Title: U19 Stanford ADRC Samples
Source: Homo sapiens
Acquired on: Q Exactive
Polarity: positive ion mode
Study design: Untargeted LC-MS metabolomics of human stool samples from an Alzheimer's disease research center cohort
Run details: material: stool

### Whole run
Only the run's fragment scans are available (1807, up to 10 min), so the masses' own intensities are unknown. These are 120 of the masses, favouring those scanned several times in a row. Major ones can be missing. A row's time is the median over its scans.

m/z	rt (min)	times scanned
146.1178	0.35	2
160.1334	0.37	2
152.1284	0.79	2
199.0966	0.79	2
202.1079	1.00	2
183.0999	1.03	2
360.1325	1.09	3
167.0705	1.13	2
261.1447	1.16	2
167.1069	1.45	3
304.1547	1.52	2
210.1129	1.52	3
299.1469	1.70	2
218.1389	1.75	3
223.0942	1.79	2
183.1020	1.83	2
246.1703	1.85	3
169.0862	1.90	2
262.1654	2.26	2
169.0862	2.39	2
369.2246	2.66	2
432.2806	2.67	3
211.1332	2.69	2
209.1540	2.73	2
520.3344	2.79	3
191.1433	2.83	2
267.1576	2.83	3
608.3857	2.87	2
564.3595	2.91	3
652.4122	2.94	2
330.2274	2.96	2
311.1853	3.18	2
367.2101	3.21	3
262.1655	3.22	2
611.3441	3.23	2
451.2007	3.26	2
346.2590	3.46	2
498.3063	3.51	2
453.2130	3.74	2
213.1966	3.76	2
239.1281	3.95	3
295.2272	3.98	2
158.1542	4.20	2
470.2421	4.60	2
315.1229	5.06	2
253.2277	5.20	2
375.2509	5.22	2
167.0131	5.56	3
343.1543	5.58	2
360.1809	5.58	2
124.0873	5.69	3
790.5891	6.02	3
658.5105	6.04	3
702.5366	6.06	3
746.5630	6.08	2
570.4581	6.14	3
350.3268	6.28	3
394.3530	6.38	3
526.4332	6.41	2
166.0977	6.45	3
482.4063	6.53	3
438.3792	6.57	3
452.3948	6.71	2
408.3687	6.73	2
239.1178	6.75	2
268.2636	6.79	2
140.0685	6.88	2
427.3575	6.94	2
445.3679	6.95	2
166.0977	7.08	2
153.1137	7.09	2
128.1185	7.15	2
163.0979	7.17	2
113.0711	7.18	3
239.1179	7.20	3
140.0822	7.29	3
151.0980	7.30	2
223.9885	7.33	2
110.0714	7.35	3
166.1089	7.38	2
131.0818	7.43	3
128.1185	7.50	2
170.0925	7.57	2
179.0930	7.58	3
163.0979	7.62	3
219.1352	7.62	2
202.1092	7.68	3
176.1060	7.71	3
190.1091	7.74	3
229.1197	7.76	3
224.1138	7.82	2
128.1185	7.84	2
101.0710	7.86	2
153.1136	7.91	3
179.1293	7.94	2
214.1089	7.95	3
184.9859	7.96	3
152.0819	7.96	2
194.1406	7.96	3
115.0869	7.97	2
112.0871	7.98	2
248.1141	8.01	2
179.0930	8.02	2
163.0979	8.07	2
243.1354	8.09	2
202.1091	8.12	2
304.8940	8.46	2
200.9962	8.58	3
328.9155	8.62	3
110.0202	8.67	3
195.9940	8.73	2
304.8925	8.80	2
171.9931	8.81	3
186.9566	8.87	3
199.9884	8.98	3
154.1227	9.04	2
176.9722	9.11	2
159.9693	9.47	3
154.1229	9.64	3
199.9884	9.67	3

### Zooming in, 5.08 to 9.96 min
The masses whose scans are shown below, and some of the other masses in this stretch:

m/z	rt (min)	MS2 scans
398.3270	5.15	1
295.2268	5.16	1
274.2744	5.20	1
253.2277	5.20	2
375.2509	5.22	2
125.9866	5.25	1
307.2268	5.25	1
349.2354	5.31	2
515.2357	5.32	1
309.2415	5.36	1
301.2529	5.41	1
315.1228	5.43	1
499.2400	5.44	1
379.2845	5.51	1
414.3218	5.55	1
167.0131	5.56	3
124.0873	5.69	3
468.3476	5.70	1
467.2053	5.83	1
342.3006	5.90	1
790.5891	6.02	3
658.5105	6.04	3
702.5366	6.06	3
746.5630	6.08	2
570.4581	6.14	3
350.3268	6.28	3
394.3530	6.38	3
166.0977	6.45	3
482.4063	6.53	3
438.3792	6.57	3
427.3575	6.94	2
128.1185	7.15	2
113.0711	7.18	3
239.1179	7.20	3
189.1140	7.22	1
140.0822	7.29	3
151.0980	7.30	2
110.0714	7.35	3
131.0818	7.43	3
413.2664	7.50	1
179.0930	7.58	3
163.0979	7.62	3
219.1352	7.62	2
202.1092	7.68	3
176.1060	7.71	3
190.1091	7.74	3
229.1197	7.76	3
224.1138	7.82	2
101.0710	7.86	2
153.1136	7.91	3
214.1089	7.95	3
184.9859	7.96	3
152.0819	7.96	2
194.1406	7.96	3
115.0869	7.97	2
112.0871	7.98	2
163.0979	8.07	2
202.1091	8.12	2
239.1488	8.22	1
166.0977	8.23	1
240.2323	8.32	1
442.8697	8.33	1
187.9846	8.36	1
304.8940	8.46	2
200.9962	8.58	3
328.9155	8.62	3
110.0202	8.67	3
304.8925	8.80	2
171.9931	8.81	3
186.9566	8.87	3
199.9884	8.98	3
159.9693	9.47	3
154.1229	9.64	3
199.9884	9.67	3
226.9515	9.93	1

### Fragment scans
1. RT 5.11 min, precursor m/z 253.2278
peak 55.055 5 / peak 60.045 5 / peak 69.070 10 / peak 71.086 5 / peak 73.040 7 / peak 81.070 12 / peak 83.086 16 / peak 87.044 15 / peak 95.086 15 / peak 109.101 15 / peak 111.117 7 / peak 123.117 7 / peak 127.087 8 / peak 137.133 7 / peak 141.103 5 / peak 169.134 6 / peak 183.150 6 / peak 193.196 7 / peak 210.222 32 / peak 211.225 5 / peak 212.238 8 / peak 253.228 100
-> Ion formula probably C15H29N2O+. A better scan would help confirm this. Confidence 0.86.
Annotated peaks: 253.228 C15H29N2O+ (precursor); 210.222 C14H28N+; 193.196 C14H25+; 183.150 C10H19N2O+; 169.134 C9H17N2O+; 141.103 C7H13N2O+; 137.133 C10H17+; 127.087 C6H11N2O+; 123.117 C9H15+; 111.117 C8H15+; 109.101 C8H13+; 95.086 C7H11+; 83.086 C6H11+; 81.070 C6H9+; 73.040 C2H5N2O+; 71.086 C5H11+; 69.070 C5H9+; 60.045 C2H6NO+; 55.055 C4H7+

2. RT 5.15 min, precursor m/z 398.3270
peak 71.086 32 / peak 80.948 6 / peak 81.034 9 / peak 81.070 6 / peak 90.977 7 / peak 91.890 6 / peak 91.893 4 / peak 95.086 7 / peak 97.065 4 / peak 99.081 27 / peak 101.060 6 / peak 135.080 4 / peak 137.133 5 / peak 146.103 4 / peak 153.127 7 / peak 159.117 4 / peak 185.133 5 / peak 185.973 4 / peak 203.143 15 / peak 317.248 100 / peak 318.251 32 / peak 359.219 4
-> Ion C23H44NO4+, likely [M+NH4]+ of C23H40O4; structure open. Confidence 0.84.
Annotated peaks: 317.248 C21H33O2+; 203.143 C14H19O+; 185.133 C14H17+; 159.117 C12H15+; 153.127 C10H17O+; 137.133 C10H17+; 135.080 C9H11O+; 101.060 C5H9O2+; 99.081 C6H11O+; 95.086 C7H11+; 81.070 C6H9+; 81.034 C5H5O+; 71.086 C5H11+

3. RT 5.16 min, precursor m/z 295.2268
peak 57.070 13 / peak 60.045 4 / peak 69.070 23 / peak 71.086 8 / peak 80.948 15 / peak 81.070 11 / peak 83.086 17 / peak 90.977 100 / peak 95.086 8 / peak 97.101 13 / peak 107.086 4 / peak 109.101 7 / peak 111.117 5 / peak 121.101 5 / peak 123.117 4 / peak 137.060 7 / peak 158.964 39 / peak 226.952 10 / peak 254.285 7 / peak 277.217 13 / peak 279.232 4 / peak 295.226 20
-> Ion C18H31O3+, likely [M+H]+ of C18H30O3; structure open. Some main peaks are unassigned, so the spectrum may be mixed.

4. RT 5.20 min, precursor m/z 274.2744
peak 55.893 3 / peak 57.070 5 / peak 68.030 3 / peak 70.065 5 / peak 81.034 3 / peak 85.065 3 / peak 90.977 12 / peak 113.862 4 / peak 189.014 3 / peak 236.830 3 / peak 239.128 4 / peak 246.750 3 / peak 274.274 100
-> Ion formula probably C16H36NO2+.

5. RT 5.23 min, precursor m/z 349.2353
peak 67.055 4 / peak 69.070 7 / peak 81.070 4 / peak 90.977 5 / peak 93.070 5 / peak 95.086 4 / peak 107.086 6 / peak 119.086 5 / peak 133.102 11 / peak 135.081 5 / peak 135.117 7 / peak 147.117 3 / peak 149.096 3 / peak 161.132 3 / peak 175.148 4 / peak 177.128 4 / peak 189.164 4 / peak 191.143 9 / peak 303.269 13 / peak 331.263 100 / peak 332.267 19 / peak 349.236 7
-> Ion formula probably C19H34NaO4+. Some main peaks are unassigned, so the spectrum may be mixed.

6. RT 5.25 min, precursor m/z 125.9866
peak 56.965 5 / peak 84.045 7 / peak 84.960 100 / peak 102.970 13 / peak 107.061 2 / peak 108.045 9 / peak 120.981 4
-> Probably not a sample metabolite as such: calcium adduct ion, CaC3H4NO2+. Confidence 0.65.

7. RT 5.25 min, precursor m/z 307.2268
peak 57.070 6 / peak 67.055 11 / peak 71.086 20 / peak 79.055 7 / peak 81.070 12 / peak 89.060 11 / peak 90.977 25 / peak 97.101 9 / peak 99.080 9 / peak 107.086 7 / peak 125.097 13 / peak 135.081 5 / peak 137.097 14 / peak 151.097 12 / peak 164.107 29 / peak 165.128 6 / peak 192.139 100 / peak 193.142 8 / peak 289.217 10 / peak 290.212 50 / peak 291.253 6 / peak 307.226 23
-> Ion formula probably C19H31O3+. Some main peaks are unassigned, so the spectrum may be mixed.

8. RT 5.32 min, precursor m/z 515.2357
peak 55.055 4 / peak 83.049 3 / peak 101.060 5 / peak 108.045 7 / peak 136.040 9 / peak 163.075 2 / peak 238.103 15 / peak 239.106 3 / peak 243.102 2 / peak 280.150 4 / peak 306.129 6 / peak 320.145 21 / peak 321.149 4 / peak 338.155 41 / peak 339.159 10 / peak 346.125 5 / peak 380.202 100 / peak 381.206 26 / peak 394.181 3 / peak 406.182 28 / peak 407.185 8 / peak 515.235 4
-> Ion C31H32FN2O4+, likely [M+H]+ of C31H31FN2O4; structure open. Confidence 0.85.
Annotated peaks: 515.235 C31H32FN2O4+ (precursor); 346.125 C22H17FNO2+; 238.103 C16H13FN+; 136.040 C7H6NO2+; 108.045 C6H6NO+; 101.060 C5H9O2+
Candidates for C31H31FN2O4 [M+H]+, with the chance of each: CC(C)c1c(C(=O)Nc2ccc(O)cc2)c(-c2ccccc2)c(-c2ccc(F)cc2)n1CCCCC(=O)O (in silico): 0.16; something else: 0.84

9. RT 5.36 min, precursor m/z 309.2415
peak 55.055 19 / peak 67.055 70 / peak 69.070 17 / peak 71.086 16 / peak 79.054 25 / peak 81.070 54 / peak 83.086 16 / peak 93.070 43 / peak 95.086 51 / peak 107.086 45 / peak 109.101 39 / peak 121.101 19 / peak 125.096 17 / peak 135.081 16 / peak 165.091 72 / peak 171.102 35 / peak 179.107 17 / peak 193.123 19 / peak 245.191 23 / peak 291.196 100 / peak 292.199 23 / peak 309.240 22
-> Ion formula C19H33O3+; adduct and structure open. Confidence 1.00.
Annotated peaks: 309.240 C19H33O3+ (precursor); 245.191 C17H25O+; 193.123 C12H17O2+; 179.107 C11H15O2+; 171.102 C9H15O3+; 165.091 C10H13O2+; 135.081 C9H11O+; 125.096 C8H13O+; 121.101 C9H13+; 109.101 C8H13+; 107.086 C8H11+; 95.086 C7H11+; 93.070 C7H9+; 83.086 C6H11+; 81.070 C6H9+; 79.054 C6H7+; 71.086 C5H11+; 69.070 C5H9+; 67.055 C5H7+; 55.055 C4H7+

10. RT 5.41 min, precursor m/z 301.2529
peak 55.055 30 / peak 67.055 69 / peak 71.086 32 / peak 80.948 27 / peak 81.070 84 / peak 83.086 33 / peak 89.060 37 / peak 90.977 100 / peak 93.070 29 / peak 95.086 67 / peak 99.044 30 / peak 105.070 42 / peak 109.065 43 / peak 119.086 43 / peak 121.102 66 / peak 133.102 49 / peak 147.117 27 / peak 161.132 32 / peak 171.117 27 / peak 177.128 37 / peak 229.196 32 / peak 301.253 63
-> Ion formula probably C21H33O+. Confidence 0.87.
Annotated peaks: 301.253 C21H33O+ (precursor); 229.196 C17H25+; 177.128 C12H17O+; 171.117 C13H15+; 161.132 C12H17+; 147.117 C11H15+; 133.102 C10H13+; 121.102 C9H13+; 119.086 C9H11+; 109.065 C7H9O+; 105.070 C8H9+; 95.086 C7H11+; 93.070 C7H9+; 83.086 C6H11+; 81.070 C6H9+; 71.086 C5H11+; 67.055 C5H7+; 55.055 C4H7+

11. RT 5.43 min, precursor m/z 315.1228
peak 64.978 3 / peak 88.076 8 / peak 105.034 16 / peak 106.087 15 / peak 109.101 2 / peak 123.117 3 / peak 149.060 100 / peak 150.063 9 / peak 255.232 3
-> [M+H]+ of C18H18O5, probably Diethylene glycol dibenzoate, O=C(OCCOCCOC(=O)c1ccccc1)c1ccccc1. Confidence 0.82.
Annotated peaks: 149.060 C9H9O2+ (piece *CCOC(=O)c1ccccc1); 105.034 C7H5O+ benzoyl
Candidates for C18H18O5 [M+H]+, with the chance of each: Diethylene glycol dibenzoate, O=C(OCCOCCOC(=O)c1ccccc1)c1ccccc1: 0.82; something else: 0.18

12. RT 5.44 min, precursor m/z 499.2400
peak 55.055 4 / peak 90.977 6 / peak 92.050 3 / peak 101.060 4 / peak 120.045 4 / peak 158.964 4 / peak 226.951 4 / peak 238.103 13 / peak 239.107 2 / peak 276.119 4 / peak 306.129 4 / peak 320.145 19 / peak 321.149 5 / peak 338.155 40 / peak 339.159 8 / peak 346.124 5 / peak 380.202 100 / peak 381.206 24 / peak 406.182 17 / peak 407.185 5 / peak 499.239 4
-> [M+H]+ of C31H31FN2O3, probably CC(C)c1c(C(=O)Nc2ccccc2)c(-c2ccccc2)c(-c2ccc(F)cc2)n1CCCCC(=O)O. Confidence 0.74. Class: Pyrroles.
Annotated peaks: 499.239 C31H32FN2O3+ (precursor); 346.124 C22H17FNO2+; 238.103 C16H13FN+; 120.045 C7H6NO+ (piece *C(=O)Nc1ccccc1)
Candidates for C31H31FN2O3 [M+H]+, with the chance of each: CC(C)c1c(C(=O)Nc2ccccc2)c(-c2ccccc2)c(-c2ccc(F)cc2)n1CCCCC(=O)O: 0.74; something else: 0.26

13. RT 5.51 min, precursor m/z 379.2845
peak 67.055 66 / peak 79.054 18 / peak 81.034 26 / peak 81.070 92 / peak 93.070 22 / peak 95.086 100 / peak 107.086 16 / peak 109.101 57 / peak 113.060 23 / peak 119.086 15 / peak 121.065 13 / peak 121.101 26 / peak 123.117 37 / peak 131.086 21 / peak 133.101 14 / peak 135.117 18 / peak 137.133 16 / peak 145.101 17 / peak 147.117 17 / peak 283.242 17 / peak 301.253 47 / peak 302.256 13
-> Ion formula probably C23H39O4+.
Annotated peaks: 301.253 C21H33O+; 283.242 C21H31+; 147.117 C11H15+; 145.101 C11H13+; 137.133 C10H17+; 135.117 C10H15+; 133.101 C10H13+; 131.086 C10H11+; 123.117 C9H15+; 121.101 C9H13+; 121.065 C8H9O+; 119.086 C9H11+; 113.060 C6H9O2+; 109.101 C8H13+; 107.086 C8H11+; 95.086 C7H11+; 93.070 C7H9+; 81.070 C6H9+; 81.034 C5H5O+; 79.054 C6H7+; 67.055 C5H7+

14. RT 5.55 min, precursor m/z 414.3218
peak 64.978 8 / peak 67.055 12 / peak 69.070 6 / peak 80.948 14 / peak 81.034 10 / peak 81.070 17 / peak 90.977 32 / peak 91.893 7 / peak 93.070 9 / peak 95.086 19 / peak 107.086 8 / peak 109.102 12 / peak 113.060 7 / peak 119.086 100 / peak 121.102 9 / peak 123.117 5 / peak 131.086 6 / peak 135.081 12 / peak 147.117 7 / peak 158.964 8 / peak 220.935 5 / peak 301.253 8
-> Ion formula probably C23H44NO5+. Confidence 0.68.
Annotated peaks: 301.253 C21H33O+; 147.117 C11H15+; 135.081 C9H11O+; 131.086 C10H11+; 123.117 C9H15+; 121.102 C9H13+; 119.086 C9H11+; 113.060 C6H9O2+; 109.102 C8H13+; 107.086 C8H11+; 95.086 C7H11+; 93.070 C7H9+; 81.070 C6H9+; 81.034 C5H5O+; 69.070 C5H9+; 67.055 C5H7+

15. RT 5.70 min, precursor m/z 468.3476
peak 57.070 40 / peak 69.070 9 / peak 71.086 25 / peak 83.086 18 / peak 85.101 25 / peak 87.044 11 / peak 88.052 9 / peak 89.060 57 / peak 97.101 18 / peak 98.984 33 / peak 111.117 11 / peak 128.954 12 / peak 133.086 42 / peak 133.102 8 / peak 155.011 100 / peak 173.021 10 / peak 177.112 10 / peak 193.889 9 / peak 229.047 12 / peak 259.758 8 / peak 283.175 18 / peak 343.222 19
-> Ion formula probably C30H46NO3+. Confidence 0.75.
Annotated peaks: 133.102 C10H13+; 111.117 C8H15+; 97.101 C7H13+; 87.044 C4H7O2+; 85.101 C6H13+; 83.086 C6H11+; 71.086 C5H11+; 69.070 C5H9+; 57.070 C4H9+

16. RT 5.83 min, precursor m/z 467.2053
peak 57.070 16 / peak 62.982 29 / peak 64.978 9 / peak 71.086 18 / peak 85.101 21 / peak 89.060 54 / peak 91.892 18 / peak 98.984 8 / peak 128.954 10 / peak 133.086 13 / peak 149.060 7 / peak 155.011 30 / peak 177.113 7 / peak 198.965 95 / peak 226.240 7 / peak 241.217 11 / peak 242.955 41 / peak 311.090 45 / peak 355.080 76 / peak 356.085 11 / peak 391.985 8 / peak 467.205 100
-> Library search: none. No confident formula. Fragments with one fitting formula: 133.086 C6H13O3+, 89.060 C4H9O2+, 85.101 C6H13+, 71.086 C5H11+, 57.070 C4H9+. Possible markers: 89.060 (polyethylene glycol unit).

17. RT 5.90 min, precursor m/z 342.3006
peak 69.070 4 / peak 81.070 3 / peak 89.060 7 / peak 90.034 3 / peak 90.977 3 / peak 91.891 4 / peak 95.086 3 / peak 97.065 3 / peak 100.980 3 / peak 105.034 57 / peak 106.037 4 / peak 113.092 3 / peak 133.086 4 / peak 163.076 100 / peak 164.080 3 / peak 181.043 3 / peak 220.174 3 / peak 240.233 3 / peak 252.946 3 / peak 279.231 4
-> Ion formula probably C20H40NO3+.

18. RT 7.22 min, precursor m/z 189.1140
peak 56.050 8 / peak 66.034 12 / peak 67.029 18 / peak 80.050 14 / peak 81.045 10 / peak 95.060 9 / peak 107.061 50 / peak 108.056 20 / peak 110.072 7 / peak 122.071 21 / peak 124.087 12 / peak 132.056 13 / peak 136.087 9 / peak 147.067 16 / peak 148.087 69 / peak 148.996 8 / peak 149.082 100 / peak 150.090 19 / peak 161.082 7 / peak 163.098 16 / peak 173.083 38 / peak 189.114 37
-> Ion formula probably C10H13N4+. Confidence 0.69.
Annotated peaks: 189.114 C10H13N4+ (precursor); 173.083 C9H9N4+; 163.098 C8H11N4+; 161.082 C8H9N4+; 149.082 C7H9N4+; 148.087 C8H10N3+; 147.067 C7H7N4+; 136.087 C7H10N3+; 132.056 C7H6N3+; 124.087 C6H10N3+; 122.071 C6H8N3+; 110.072 C5H8N3+; 108.056 C5H6N3+; 107.061 C6H7N2+; 95.060 C5H7N2+; 81.045 C4H5N2+; 80.050 C5H6N+; 67.029 C3H3N2+; 66.034 C4H4N+; 56.050 C3H6N+

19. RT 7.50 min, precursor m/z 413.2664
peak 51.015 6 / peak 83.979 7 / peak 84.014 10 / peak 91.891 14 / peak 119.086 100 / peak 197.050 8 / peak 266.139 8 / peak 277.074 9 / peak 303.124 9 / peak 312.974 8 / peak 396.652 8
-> [M+Na]+ of C24H38O4; a weak lead is 7alpha-hydroxy-3-oxo-5beta-cholan-24-oate, CC(CCC(=O)O)C1CCC2C3C(O)CC4CC(=O)CCC4(C)C3CCC12C or something close to it. A better scan would help confirm this. Confidence 0.53.
Annotated peaks: 119.086 C9H11+
Candidates for C24H38O4 [M+Na]+, with the chance of each: 7alpha-hydroxy-3-oxo-5beta-cholan-24-oate, CC(CCC(=O)O)C1CCC2C3C(O)CC4CC(=O)CCC4(C)C3CCC12C: 0.19; CC(CCC(=O)O)C1CCC2C3CC(=O)C4CC(O)CCC4(C)C3CCC12C: 0.12; Apocholic acid, CC(CCC(=O)O)C1CCC2=C3CCC4CC(O)CCC4(C)C3CC(O)C21C: 0.10; 3beta-Hydroxy-11-oxo-5beta-cholan-24-oic Acid, CC(CCC(=O)O)C1CCC2C3CCC4CC(O)CCC4(C)C3C(=O)CC12C: 0.05; something else: 0.54

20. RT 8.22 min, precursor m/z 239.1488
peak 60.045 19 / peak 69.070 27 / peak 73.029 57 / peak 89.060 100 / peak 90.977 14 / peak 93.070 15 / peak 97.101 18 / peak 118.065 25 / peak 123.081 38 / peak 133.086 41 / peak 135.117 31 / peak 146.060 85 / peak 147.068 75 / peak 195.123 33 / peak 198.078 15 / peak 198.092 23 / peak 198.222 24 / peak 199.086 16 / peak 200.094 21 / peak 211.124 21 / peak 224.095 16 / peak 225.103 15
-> [M+H]+ of C10H22O6; best candidate, uncertain: pentaethylene glycol, OCCOCCOCCOCCOCCO.

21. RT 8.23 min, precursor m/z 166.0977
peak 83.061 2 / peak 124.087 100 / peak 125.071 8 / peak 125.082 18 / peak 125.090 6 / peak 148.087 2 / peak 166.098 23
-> Ion C8H12N3O+, likely [M+H]+ of C8H11N3O; structure open. Confidence 0.90.
Annotated peaks: 166.098 C8H12N3O+ (precursor); 125.071 C6H9N2O+; 124.087 C6H10N3+
Candidates for C8H11N3O [M+H]+, with the chance of each: N-(2,5-dimethylpyrimidin-4-yl)acetamide, CC(=O)Nc1nc(C)ncc1C (in silico): 0.09; CC(=O)Nc1cnc(C)nc1C (in silico): 0.04; CC(=O)Nc1nc(C)cnc1C (in silico): 0.04; something else: 0.83

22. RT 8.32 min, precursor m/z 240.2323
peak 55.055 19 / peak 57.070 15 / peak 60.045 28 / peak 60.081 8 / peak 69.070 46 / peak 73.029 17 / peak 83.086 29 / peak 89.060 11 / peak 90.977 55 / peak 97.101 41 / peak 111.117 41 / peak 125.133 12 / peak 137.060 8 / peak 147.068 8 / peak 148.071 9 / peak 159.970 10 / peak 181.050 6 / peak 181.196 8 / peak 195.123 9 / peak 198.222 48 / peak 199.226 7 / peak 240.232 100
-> Ion formula C15H30NO+; adduct and structure open. Confidence 1.00.
Annotated peaks: 240.232 C15H30NO+ (precursor); 198.222 C13H28N+; 181.196 C13H25+; 125.133 C9H17+; 111.117 C8H15+; 97.101 C7H13+; 83.086 C6H11+; 69.070 C5H9+; 60.081 C3H10N+; 60.045 C2H6NO+; 57.070 C4H9+; 55.055 C4H7+

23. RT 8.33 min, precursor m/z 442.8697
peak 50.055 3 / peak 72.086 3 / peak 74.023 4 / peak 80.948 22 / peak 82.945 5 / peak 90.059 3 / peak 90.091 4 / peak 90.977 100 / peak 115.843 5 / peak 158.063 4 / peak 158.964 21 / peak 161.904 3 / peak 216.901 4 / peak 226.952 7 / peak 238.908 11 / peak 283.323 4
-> Likely inorganic or metal-containing ion. Confidence 0.80.

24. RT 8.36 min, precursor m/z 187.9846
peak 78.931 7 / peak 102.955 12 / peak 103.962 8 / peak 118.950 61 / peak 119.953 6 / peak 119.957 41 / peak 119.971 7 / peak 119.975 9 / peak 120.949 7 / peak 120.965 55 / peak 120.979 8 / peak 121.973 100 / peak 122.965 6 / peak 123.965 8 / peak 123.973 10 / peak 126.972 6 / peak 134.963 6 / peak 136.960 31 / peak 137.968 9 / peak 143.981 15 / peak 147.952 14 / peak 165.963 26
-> Likely inorganic or metal-containing ion. Confidence 0.80.

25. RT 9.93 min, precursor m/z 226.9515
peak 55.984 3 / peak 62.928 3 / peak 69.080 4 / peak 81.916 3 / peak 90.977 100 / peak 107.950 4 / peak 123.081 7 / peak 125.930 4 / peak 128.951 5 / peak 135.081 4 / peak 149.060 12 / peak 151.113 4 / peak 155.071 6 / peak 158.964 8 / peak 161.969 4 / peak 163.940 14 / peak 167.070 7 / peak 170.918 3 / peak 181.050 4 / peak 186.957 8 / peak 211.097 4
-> Likely salt cluster ion. Confidence 0.80.

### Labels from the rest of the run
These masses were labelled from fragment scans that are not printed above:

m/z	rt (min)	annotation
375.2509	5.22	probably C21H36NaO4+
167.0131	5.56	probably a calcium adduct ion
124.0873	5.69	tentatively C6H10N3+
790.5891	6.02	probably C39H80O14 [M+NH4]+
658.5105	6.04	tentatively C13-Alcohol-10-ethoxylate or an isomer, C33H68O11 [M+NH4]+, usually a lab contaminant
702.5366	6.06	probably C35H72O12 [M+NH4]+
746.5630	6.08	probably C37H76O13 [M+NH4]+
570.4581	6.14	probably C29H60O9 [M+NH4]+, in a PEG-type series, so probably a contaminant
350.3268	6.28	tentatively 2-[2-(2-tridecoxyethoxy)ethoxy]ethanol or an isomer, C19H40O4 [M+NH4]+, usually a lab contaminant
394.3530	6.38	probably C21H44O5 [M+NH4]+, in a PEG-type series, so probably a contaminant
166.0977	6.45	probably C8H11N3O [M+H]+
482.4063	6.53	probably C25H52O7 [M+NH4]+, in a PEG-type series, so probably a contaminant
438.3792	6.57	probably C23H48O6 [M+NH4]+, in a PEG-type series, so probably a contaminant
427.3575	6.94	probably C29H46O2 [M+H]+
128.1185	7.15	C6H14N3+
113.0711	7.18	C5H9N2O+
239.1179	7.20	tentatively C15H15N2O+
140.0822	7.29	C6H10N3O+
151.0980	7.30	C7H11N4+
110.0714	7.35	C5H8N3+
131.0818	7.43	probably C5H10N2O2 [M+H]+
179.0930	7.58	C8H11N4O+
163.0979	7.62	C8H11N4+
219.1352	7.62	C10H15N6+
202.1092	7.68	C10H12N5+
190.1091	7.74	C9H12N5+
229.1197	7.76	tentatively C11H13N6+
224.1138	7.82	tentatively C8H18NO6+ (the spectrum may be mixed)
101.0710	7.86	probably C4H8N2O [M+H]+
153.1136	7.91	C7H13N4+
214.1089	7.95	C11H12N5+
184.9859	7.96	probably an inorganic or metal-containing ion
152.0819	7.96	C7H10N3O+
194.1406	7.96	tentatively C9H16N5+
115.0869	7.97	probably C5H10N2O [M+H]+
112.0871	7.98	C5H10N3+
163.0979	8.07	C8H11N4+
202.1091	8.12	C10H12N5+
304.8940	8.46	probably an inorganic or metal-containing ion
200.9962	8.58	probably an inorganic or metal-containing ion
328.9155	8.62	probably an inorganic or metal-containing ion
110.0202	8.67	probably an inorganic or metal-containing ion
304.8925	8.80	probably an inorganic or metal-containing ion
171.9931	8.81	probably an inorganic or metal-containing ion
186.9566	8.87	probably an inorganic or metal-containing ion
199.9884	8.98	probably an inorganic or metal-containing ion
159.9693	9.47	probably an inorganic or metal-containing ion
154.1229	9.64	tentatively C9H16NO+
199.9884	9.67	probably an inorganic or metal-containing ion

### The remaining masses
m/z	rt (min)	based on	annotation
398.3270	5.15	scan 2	probably C23H40O4 [M+NH4]+
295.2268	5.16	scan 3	probably C18H30O3 [M+H]+ (the spectrum may be mixed)
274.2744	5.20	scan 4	tentatively C16H36NO2+
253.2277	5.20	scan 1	tentatively C15H29N2O+
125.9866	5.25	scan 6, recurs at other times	probably a calcium adduct ion (perhaps background, or a peak's tail)
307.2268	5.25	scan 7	tentatively C19H31O3+ (the spectrum may be mixed)
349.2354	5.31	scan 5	tentatively C19H34NaO4+ (the spectrum may be mixed)
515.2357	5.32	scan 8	probably C31H31FN2O4 [M+H]+
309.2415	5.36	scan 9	C19H33O3+
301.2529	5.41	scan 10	tentatively C21H33O+
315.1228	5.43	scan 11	likely Diethylene glycol dibenzoate, C18H18O5 [M+H]+, usually a lab contaminant
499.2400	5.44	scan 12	likely CC(C)c1c(C(=O)Nc2ccccc2)c(-c2ccccc2)c(-c2ccc(F)cc2)n1CCCCC(=O)O, C31H31FN2O3 [M+H]+
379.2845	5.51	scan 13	tentatively C23H39O4+
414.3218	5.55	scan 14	tentatively C23H44NO5+
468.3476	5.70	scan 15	tentatively C30H46NO3+
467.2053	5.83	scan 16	no label
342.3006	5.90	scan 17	tentatively C20H40NO3+
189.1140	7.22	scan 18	tentatively C10H13N4+
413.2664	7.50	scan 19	tentatively 7alpha-hydroxy-3-oxo-5beta-cholan-24-oate or an isomer, C24H38O4 [M+Na]+
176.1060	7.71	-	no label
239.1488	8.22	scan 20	tentatively pentaethylene glycol, C10H22O6 [M+H]+, usually a lab contaminant
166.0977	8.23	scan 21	probably C8H11N3O [M+H]+
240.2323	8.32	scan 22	C15H30NO+
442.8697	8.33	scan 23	probably an inorganic or metal-containing ion
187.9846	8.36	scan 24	probably an inorganic or metal-containing ion
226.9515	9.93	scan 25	probably a salt cluster ion